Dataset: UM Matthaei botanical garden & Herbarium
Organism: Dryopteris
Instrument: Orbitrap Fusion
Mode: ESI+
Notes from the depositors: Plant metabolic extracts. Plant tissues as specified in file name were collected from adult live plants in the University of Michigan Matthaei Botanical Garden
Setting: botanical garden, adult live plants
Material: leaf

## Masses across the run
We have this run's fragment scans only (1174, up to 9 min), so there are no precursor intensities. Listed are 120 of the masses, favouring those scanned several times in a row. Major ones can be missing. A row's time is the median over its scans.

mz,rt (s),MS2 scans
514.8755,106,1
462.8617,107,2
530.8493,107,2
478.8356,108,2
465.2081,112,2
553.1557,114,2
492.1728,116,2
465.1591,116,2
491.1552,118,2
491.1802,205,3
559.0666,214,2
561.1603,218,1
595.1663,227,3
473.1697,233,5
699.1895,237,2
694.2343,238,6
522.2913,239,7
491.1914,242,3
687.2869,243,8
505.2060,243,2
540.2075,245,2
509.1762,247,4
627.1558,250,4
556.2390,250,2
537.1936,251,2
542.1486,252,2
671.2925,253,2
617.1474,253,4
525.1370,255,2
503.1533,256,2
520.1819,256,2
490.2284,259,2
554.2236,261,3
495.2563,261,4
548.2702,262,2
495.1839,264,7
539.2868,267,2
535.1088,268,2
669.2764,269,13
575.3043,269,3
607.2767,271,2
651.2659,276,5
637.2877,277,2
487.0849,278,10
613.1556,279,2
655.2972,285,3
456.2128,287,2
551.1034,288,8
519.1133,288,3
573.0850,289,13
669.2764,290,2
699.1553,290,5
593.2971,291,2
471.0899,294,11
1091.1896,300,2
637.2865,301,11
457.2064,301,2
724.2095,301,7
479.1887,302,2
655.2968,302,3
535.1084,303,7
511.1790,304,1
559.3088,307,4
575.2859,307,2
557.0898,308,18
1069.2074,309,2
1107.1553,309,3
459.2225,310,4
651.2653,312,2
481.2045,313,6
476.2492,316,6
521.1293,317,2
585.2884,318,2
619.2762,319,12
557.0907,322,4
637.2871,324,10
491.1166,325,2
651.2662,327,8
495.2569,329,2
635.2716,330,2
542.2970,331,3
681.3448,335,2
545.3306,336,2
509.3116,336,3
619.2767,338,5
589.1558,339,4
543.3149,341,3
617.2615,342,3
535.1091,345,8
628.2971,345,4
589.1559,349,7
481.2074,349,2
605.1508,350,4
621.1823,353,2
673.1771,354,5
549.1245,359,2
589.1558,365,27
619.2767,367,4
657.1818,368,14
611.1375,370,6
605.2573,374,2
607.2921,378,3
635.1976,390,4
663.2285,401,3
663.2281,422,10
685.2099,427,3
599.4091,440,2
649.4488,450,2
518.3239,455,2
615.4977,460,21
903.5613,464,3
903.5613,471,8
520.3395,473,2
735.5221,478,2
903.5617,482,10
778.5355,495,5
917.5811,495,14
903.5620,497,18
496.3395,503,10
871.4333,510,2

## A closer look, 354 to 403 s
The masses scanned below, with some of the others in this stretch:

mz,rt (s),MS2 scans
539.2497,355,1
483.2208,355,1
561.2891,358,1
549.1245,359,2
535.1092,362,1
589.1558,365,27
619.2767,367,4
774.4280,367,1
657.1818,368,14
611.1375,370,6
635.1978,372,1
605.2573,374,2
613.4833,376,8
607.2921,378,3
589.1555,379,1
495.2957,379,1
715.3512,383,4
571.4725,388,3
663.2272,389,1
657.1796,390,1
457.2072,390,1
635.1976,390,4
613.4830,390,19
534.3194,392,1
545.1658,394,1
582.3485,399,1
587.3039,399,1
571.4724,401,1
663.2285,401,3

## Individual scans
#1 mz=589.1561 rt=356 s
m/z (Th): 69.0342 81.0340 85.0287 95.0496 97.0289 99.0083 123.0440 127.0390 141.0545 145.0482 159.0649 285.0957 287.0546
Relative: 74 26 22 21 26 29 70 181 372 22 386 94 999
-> Tentative composition C28H29O14+.
Assigned peaks: 69.0342: C4H5O+ | 123.0440: C7H7O2+ | 127.0390: C6H7O3+ | 141.0545: C7H9O3+ | 159.0649: C7H11O4+ | 285.0957: C13H17O7+ | 287.0546: C15H11O6+

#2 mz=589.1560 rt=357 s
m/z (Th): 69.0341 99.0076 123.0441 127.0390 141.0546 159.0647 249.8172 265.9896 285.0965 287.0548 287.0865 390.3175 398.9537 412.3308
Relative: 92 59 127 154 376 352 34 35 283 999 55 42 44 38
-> Ion C28H29O14+, likely [M+H]+ of C28H28O14; structure open.
Assigned peaks: 69.0341: C4H5O+ | 99.0076: C4H3O3+ | 123.0441: C7H7O2+ | 127.0390: C6H7O3+ | 141.0546: C7H9O3+ | 159.0647: C7H11O4+ | 285.0965: C13H17O7+ | 287.0548: C15H11O6+

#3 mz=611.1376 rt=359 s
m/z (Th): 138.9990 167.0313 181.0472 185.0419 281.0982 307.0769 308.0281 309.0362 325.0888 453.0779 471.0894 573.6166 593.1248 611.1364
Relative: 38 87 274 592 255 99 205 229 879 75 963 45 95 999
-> Elutes with scan 2, and together they fit one molecule, C28H28O14, as [M+H]+ there and [M+Na]+ here. That would make the ion C28H28NaO14+.
Assigned peaks: 167.0313: C6H8NaO4+ | 181.0472: C7H10NaO4+ | 185.0419: C6H10NaO5+ | 308.0281: C15H9NaO6+• | 309.0362: C15H10NaO6+ | 325.0888: C13H18NaO8+ | 453.0779: C21H18NaO10+ (C7H10O4 lost) | 471.0894: C21H20NaO11+ (C7H8O3 lost) | 593.1248: C28H26NaO13+ (H2O lost) | 611.1364: C28H28NaO14+ (precursor)

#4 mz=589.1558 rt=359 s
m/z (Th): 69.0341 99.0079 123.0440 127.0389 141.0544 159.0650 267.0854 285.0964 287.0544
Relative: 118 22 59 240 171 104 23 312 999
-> Tentative composition C28H29O14+.
Assigned peaks: 69.0341: C4H5O+ | 123.0440: C7H7O2+ | 127.0389: C6H7O3+ | 141.0544: C7H9O3+ | 159.0650: C7H11O4+ | 285.0964: C13H17O7+ | 287.0544: C15H11O6+

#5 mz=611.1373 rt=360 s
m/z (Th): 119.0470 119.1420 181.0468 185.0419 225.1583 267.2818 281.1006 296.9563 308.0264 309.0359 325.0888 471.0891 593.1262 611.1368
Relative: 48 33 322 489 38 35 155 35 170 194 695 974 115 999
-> Elutes with scan 2, and together they fit one molecule, C28H28O14, as [M+H]+ there and [M+Na]+ here. The ion is then C28H28NaO14+.
Assigned peaks: 119.0470: C6H8NaO+ | 181.0468: C7H10NaO4+ | 185.0419: C6H10NaO5+ | 281.1006: C12H18NaO6+ | 309.0359: C15H10NaO6+ | 325.0888: C13H18NaO8+ | 471.0891: C21H20NaO11+ (C7H8O3 lost) | 593.1262: C28H26NaO13+ (H2O lost) | 611.1368: C28H28NaO14+ (precursor)

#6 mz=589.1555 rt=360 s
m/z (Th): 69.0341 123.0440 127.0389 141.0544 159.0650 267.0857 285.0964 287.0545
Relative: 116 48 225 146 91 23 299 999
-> Tentative composition C28H29O14+.
Assigned peaks: 69.0341: C4H5O+ | 123.0440: C7H7O2+ | 127.0389: C6H7O3+ | 141.0544: C7H9O3+ | 159.0650: C7H11O4+ | 285.0964: C13H17O7+ | 287.0545: C15H11O6+

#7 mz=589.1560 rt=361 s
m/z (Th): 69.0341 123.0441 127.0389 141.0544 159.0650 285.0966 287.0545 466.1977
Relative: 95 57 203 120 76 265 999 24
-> Tentative composition C28H29O14+.
Assigned peaks: 69.0341: C4H5O+ | 123.0441: C7H7O2+ | 127.0389: C6H7O3+ | 141.0544: C7H9O3+ | 159.0650: C7H11O4+ | 285.0966: C13H17O7+ | 287.0545: C15H11O6+

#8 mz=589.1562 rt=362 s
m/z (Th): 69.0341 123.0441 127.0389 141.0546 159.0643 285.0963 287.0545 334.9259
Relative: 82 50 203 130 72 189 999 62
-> Ion C28H29O14+, likely [M+H]+ of C28H28O14; structure open.
Assigned peaks: 69.0341: C4H5O+ | 123.0441: C7H7O2+ | 127.0389: C6H7O3+ | 141.0546: C7H9O3+ | 285.0963: C13H17O7+ | 287.0545: C15H11O6+

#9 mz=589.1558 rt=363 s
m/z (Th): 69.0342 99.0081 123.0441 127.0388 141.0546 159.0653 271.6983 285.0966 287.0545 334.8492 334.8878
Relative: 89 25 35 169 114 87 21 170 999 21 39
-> Ion C28H29O14+, likely [M+H]+ of C28H28O14; structure open.
Assigned peaks: 69.0342: C4H5O+ | 127.0388: C6H7O3+ | 141.0546: C7H9O3+ | 159.0653: C7H11O4+ | 285.0966: C13H17O7+ | 287.0545: C15H11O6+

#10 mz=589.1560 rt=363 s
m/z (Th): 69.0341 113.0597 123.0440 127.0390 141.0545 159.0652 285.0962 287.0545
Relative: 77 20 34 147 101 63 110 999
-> Tentative composition C28H29O14+.
Assigned peaks: 69.0341: C4H5O+ | 127.0390: C6H7O3+ | 141.0545: C7H9O3+ | 159.0652: C7H11O4+ | 285.0962: C13H17O7+ | 287.0545: C15H11O6+

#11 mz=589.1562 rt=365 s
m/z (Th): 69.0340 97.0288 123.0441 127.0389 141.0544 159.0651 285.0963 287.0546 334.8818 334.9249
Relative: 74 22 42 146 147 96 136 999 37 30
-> Ion C28H29O14+, likely [M+H]+ of C28H28O14; structure open.
Assigned peaks: 69.0340: C4H5O+ | 123.0441: C7H7O2+ | 127.0389: C6H7O3+ | 141.0544: C7H9O3+ | 159.0651: C7H11O4+ | 285.0963: C13H17O7+ | 287.0546: C15H11O6+

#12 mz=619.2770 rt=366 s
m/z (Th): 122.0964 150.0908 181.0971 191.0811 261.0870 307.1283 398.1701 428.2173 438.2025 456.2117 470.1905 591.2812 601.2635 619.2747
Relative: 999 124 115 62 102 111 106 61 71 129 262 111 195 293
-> Ion C33H39N4O8+, likely [M+H]+ of C33H38N4O8; structure open.
Assigned peaks: 122.0964: C8H12N+ | 150.0908: C9H12NO+ | 181.0971: C9H13N2O2+ | 191.0811: C10H11N2O2+ | 261.0870: C13H13N2O4+ | 307.1283: C15H19N2O5+ | 398.1701: C21H24N3O5+ | 428.2173: C23H30N3O5+ (C10H9NO3 lost) | 438.2025: C24H28N3O5+ (C9H11NO3 lost) | 456.2117: C24H30N3O6+ (C9H9NO2 lost) | 470.1905: C24H28N3O7+ (C9H11NO lost) | 591.2812: C32H39N4O7+ (CO lost) | 601.2635: C33H37N4O7+ (H2O lost) | 619.2747: C33H39N4O8+ (precursor)

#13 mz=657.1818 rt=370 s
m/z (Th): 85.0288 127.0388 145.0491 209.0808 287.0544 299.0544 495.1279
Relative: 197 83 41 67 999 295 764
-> Ion C32H33O15+, likely [M+H]+ of C32H32O15; structure open.
Assigned peaks: 85.0288: C4H5O2+ | 127.0388: C6H7O3+ | 145.0491: C6H9O4+ | 209.0808: C11H13O4+ | 287.0544: C15H11O6+ | 299.0544: C16H11O6+ | 495.1279: C26H23O10+ (C6H10O5 lost)

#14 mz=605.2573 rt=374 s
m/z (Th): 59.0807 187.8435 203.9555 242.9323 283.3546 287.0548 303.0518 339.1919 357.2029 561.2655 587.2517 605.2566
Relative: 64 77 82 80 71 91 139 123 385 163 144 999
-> Tentative composition C29H42NaO12+.
Assigned peaks: 287.0548: C15H11O6+ | 339.1919: C20H28NaO3+ | 357.2029: C20H30NaO4+ | 561.2655: C28H42NaO10+ (CO2 lost) | 605.2566: C29H42NaO12+ (precursor)

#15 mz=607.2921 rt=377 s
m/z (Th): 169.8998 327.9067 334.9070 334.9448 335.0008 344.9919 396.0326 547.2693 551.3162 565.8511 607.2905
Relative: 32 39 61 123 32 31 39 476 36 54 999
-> Tentative composition C32H45O11+. What was isolated is the M+2 isotope of that ion.

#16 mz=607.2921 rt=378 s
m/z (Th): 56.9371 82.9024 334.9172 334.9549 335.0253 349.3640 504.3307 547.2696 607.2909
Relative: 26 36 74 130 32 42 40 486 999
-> Tentative composition C32H45O11+. What was isolated is the M+2 isotope of that ion.

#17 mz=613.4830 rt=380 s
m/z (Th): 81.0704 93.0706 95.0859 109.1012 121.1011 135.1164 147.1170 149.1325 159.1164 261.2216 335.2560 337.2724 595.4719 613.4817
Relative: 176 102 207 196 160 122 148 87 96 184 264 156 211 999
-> Composition C39H65O5+; not identified further.
Assigned peaks: 81.0704: C6H9+ | 93.0706: C7H9+ | 95.0859: C7H11+ | 109.1012: C8H13+ | 121.1011: C9H13+ | 135.1164: C10H15+ | 147.1170: C11H15+ | 149.1325: C11H17+ | 159.1164: C12H15+ | 261.2216: C18H29O+ | 337.2724: C21H37O3+ | 595.4719: C39H63O4+ (H2O lost) | 613.4817: C39H65O5+ (precursor)

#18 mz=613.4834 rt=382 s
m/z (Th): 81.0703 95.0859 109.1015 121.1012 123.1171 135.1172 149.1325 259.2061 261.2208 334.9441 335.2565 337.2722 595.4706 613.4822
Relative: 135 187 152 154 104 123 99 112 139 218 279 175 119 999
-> Composition C39H65O5+; not identified further.
Assigned peaks: 81.0703: C6H9+ | 95.0859: C7H11+ | 109.1015: C8H13+ | 121.1012: C9H13+ | 123.1171: C9H15+ | 135.1172: C10H15+ | 149.1325: C11H17+ | 259.2061: C18H27O+ | 261.2208: C18H29O+ | 337.2722: C21H37O3+ | 595.4706: C39H63O4+ (H2O lost) | 613.4822: C39H65O5+ (precursor)

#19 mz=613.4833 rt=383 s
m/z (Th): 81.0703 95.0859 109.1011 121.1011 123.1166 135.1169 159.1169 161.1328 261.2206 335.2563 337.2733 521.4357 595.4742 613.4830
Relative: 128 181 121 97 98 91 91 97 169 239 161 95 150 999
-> Composition C39H65O5+; not identified further.
Assigned peaks: 81.0703: C6H9+ | 95.0859: C7H11+ | 109.1011: C8H13+ | 121.1011: C9H13+ | 123.1166: C9H15+ | 135.1169: C10H15+ | 159.1169: C12H15+ | 161.1328: C12H17+ | 261.2206: C18H29O+ | 337.2733: C21H37O3+ | 521.4357: C36H57O2+ (C3H8O3 lost) | 595.4742: C39H63O4+ (H2O lost) | 613.4830: C39H65O5+ (precursor)

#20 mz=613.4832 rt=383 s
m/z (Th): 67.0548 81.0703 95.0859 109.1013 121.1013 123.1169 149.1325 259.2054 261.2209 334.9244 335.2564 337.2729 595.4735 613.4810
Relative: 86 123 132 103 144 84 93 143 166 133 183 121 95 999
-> Composition C39H65O5+; not identified further. Class: Glycerolipids.
Assigned peaks: 67.0548: C5H7+ | 81.0703: C6H9+ | 95.0859: C7H11+ | 109.1013: C8H13+ | 121.1013: C9H13+ | 123.1169: C9H15+ | 149.1325: C11H17+ | 259.2054: C18H27O+ | 261.2209: C18H29O+ | 337.2729: C21H37O3+ | 595.4735: C39H63O4+ (H2O lost) | 613.4810: C39H65O5+ (precursor)

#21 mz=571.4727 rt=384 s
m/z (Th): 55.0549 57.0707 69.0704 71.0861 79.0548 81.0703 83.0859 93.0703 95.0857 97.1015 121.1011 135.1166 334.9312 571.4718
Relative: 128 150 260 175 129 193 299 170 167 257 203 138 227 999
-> Tentative composition C37H63O4+.
Assigned peaks: 55.0549: C4H7+ | 57.0707: C4H9+ | 69.0704: C5H9+ | 71.0861: C5H11+ | 79.0548: C6H7+ | 81.0703: C6H9+ | 83.0859: C6H11+ | 93.0703: C7H9+ | 95.0857: C7H11+ | 97.1015: C7H13+ | 121.1011: C9H13+ | 135.1166: C10H15+ | 571.4718: C37H63O4+ (precursor)

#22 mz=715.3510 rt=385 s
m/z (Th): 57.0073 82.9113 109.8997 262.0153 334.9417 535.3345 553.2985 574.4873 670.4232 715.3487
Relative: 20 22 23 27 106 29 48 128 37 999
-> Tentative composition C33H56NaO15+. This ion alone may not settle the call.

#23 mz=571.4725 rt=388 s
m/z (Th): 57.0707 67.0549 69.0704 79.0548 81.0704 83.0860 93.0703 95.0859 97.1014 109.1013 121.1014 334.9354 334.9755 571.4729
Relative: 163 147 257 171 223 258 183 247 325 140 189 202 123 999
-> Tentative composition C37H63O4+.
Assigned peaks: 57.0707: C4H9+ | 67.0549: C5H7+ | 69.0704: C5H9+ | 79.0548: C6H7+ | 81.0704: C6H9+ | 83.0860: C6H11+ | 93.0703: C7H9+ | 95.0859: C7H11+ | 97.1014: C7H13+ | 109.1013: C8H13+ | 121.1014: C9H13+ | 571.4729: C37H63O4+ (precursor)

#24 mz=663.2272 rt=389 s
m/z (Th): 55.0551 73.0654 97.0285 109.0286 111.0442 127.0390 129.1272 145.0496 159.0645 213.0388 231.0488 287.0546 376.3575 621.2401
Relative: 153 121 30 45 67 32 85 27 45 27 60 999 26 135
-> Ion C32H39O15+, likely [M+H]+ of C32H38O15; structure open. Class: Flavonoids.
Assigned peaks: 55.0551: C4H7+ | 73.0654: C4H9O+ | 109.0286: C6H5O2+ | 111.0442: C6H7O2+ | 129.1272: C8H17O+ | 159.0645: C7H11O4+ | 287.0546: C15H11O6+

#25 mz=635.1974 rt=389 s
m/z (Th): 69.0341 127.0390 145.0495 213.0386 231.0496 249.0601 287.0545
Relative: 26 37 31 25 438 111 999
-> Composition C30H35O15+; not identified further.
Assigned peaks: 231.0496: C9H11O7+ | 249.0601: C9H13O8+ | 287.0545: C15H11O6+

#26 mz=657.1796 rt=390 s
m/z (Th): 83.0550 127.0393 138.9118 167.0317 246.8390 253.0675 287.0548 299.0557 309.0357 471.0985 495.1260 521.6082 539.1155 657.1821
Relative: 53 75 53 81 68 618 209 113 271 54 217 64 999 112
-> Tentative composition C30H34NaO15+.
Assigned peaks: 127.0393: C6H7O3+ | 167.0317: C6H8NaO4+ | 253.0675: C10H14NaO6+ | 287.0548: C15H11O6+ | 299.0557: C16H11O6+ | 309.0357: C15H10NaO6+ | 495.1260: C24H24NaO10+ (C6H10O5 lost) | 539.1155: C25H24NaO12+ (C5H10O3 lost) | 657.1821: C30H34NaO15+ (precursor)

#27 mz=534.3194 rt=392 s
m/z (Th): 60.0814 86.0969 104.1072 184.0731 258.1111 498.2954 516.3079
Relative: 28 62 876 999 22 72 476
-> Probably PC 18:2, C26H48NO8P, as [M+H]+.
Assigned peaks: 86.0969: C5H12N+ | 104.1072: C5H14NO+ | 184.0731: C5H15NO4P+ | 516.3079: C26H47NO7P+ (H2O lost)

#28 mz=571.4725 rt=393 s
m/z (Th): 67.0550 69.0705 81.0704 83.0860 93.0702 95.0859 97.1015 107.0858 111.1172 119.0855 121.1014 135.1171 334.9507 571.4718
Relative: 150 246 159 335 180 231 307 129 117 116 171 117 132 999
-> Tentative composition C37H63O4+.
Assigned peaks: 67.0550: C5H7+ | 69.0705: C5H9+ | 81.0704: C6H9+ | 83.0860: C6H11+ | 93.0702: C7H9+ | 95.0859: C7H11+ | 97.1015: C7H13+ | 107.0858: C8H11+ | 111.1172: C8H15+ | 119.0855: C9H11+ | 121.1014: C9H13+ | 135.1171: C10H15+ | 571.4718: C37H63O4+ (precursor)

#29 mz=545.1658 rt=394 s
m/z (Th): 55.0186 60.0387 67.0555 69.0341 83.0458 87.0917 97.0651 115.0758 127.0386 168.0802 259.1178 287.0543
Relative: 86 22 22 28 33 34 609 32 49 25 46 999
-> Composition C27H29O12+; not identified further.
Assigned peaks: 55.0186: C3H3O+ | 97.0651: C6H9O+ | 127.0386: C6H7O3+ | 259.1178: C12H19O6+ | 287.0543: C15H11O6+

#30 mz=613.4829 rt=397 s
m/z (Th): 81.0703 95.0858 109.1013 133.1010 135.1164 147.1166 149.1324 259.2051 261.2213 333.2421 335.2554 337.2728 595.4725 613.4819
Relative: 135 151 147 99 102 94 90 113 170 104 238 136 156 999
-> Composition C39H65O5+; not identified further.
Assigned peaks: 81.0703: C6H9+ | 95.0858: C7H11+ | 109.1013: C8H13+ | 133.1010: C10H13+ | 135.1164: C10H15+ | 147.1166: C11H15+ | 149.1324: C11H17+ | 259.2051: C18H27O+ | 261.2213: C18H29O+ | 333.2421: C21H33O3+ | 337.2728: C21H37O3+ | 595.4725: C39H63O4+ (H2O lost) | 613.4819: C39H65O5+ (precursor)

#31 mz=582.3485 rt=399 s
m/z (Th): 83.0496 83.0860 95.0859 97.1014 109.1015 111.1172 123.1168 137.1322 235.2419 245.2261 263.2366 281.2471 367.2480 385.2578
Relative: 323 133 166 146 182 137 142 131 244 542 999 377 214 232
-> Tentative composition C27H52NO12+. This ion alone may not settle the call.
Assigned peaks: 83.0496: C5H7O+ | 83.0860: C6H11+ | 95.0859: C7H11+ | 97.1014: C7H13+ | 109.1015: C8H13+ | 111.1172: C8H15+ | 123.1168: C9H15+ | 137.1322: C10H17+ | 235.2419: C17H31+ | 245.2261: C18H29+ | 263.2366: C18H31O+ | 281.2471: C18H33O2+ | 385.2578: C21H37O6+ (C6H15NO6 lost)

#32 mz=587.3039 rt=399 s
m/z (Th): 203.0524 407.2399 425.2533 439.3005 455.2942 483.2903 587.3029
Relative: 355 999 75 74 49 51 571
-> Tentative composition C27H48NaO12+.
Assigned peaks: 203.0524: C6H12NaO6+ | 407.2399: C21H36NaO6+ (C6H12O6 lost) | 587.3029: C27H48NaO12+ (precursor)

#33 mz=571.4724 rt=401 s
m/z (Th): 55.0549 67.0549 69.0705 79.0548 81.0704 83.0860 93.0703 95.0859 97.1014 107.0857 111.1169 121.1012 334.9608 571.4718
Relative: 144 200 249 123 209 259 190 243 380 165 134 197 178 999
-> Tentative composition C37H63O4+.
Assigned peaks: 55.0549: C4H7+ | 67.0549: C5H7+ | 69.0705: C5H9+ | 79.0548: C6H7+ | 81.0704: C6H9+ | 83.0860: C6H11+ | 93.0703: C7H9+ | 95.0859: C7H11+ | 97.1014: C7H13+ | 107.0857: C8H11+ | 111.1169: C8H15+ | 121.1012: C9H13+ | 571.4718: C37H63O4+ (precursor)

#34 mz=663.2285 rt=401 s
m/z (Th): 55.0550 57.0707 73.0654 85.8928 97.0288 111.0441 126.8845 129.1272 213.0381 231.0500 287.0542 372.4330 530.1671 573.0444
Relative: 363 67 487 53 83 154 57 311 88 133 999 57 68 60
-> Ion C32H39O15+, likely [M+H]+ of C32H38O15; structure open.
Assigned peaks: 55.0550: C4H7+ | 57.0707: C4H9+ | 73.0654: C4H9O+ | 97.0288: C5H5O2+ | 111.0441: C6H7O2+ | 129.1272: C8H17O+ | 231.0500: C9H11O7+ | 287.0542: C15H11O6+

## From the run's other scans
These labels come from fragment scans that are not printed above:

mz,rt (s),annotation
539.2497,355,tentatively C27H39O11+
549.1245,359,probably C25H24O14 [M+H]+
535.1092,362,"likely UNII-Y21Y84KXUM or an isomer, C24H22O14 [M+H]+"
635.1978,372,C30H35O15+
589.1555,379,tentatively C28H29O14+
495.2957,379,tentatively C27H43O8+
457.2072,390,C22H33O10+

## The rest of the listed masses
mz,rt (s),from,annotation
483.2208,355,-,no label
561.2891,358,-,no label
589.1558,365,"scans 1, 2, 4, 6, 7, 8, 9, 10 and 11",probably C28H28O14 [M+H]+
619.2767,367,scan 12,probably C33H38N4O8 [M+H]+
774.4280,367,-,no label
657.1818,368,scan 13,probably C32H32O15 [M+H]+
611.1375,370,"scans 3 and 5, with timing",probably [M+Na]+ of the molecule that gives 589.1558 (C28H28O14)
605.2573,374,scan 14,tentatively C29H42NaO12+
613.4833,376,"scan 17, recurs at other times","C39H65O5+ (perhaps background, or a peak's tail)"
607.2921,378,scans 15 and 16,perhaps an isotope peak of C32H45O11+
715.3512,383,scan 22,tentatively C33H56NaO15+
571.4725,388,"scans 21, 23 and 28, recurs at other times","tentatively C37H63O4+ (perhaps background, or a peak's tail)"
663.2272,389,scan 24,probably C32H38O15 [M+H]+
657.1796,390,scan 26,tentatively C30H34NaO15+
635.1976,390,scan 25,C30H35O15+
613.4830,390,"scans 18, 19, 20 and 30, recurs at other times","C39H65O5+ (perhaps background, or a peak's tail)"
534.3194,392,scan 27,"likely PC 18:2, C26H48NO8P [M+H]+"
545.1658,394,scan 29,C27H29O12+
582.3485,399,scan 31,tentatively C27H52NO12+
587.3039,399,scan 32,tentatively C27H48NaO12+
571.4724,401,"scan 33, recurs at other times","tentatively C37H63O4+ (perhaps background, or a peak's tail)"
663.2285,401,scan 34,probably C32H38O15 [M+H]+

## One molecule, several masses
- At 365 s, 2 masses probably come from one molecule, C28H28O14: 589.1558 [M+H]+ and 611.1375 [M+Na]+.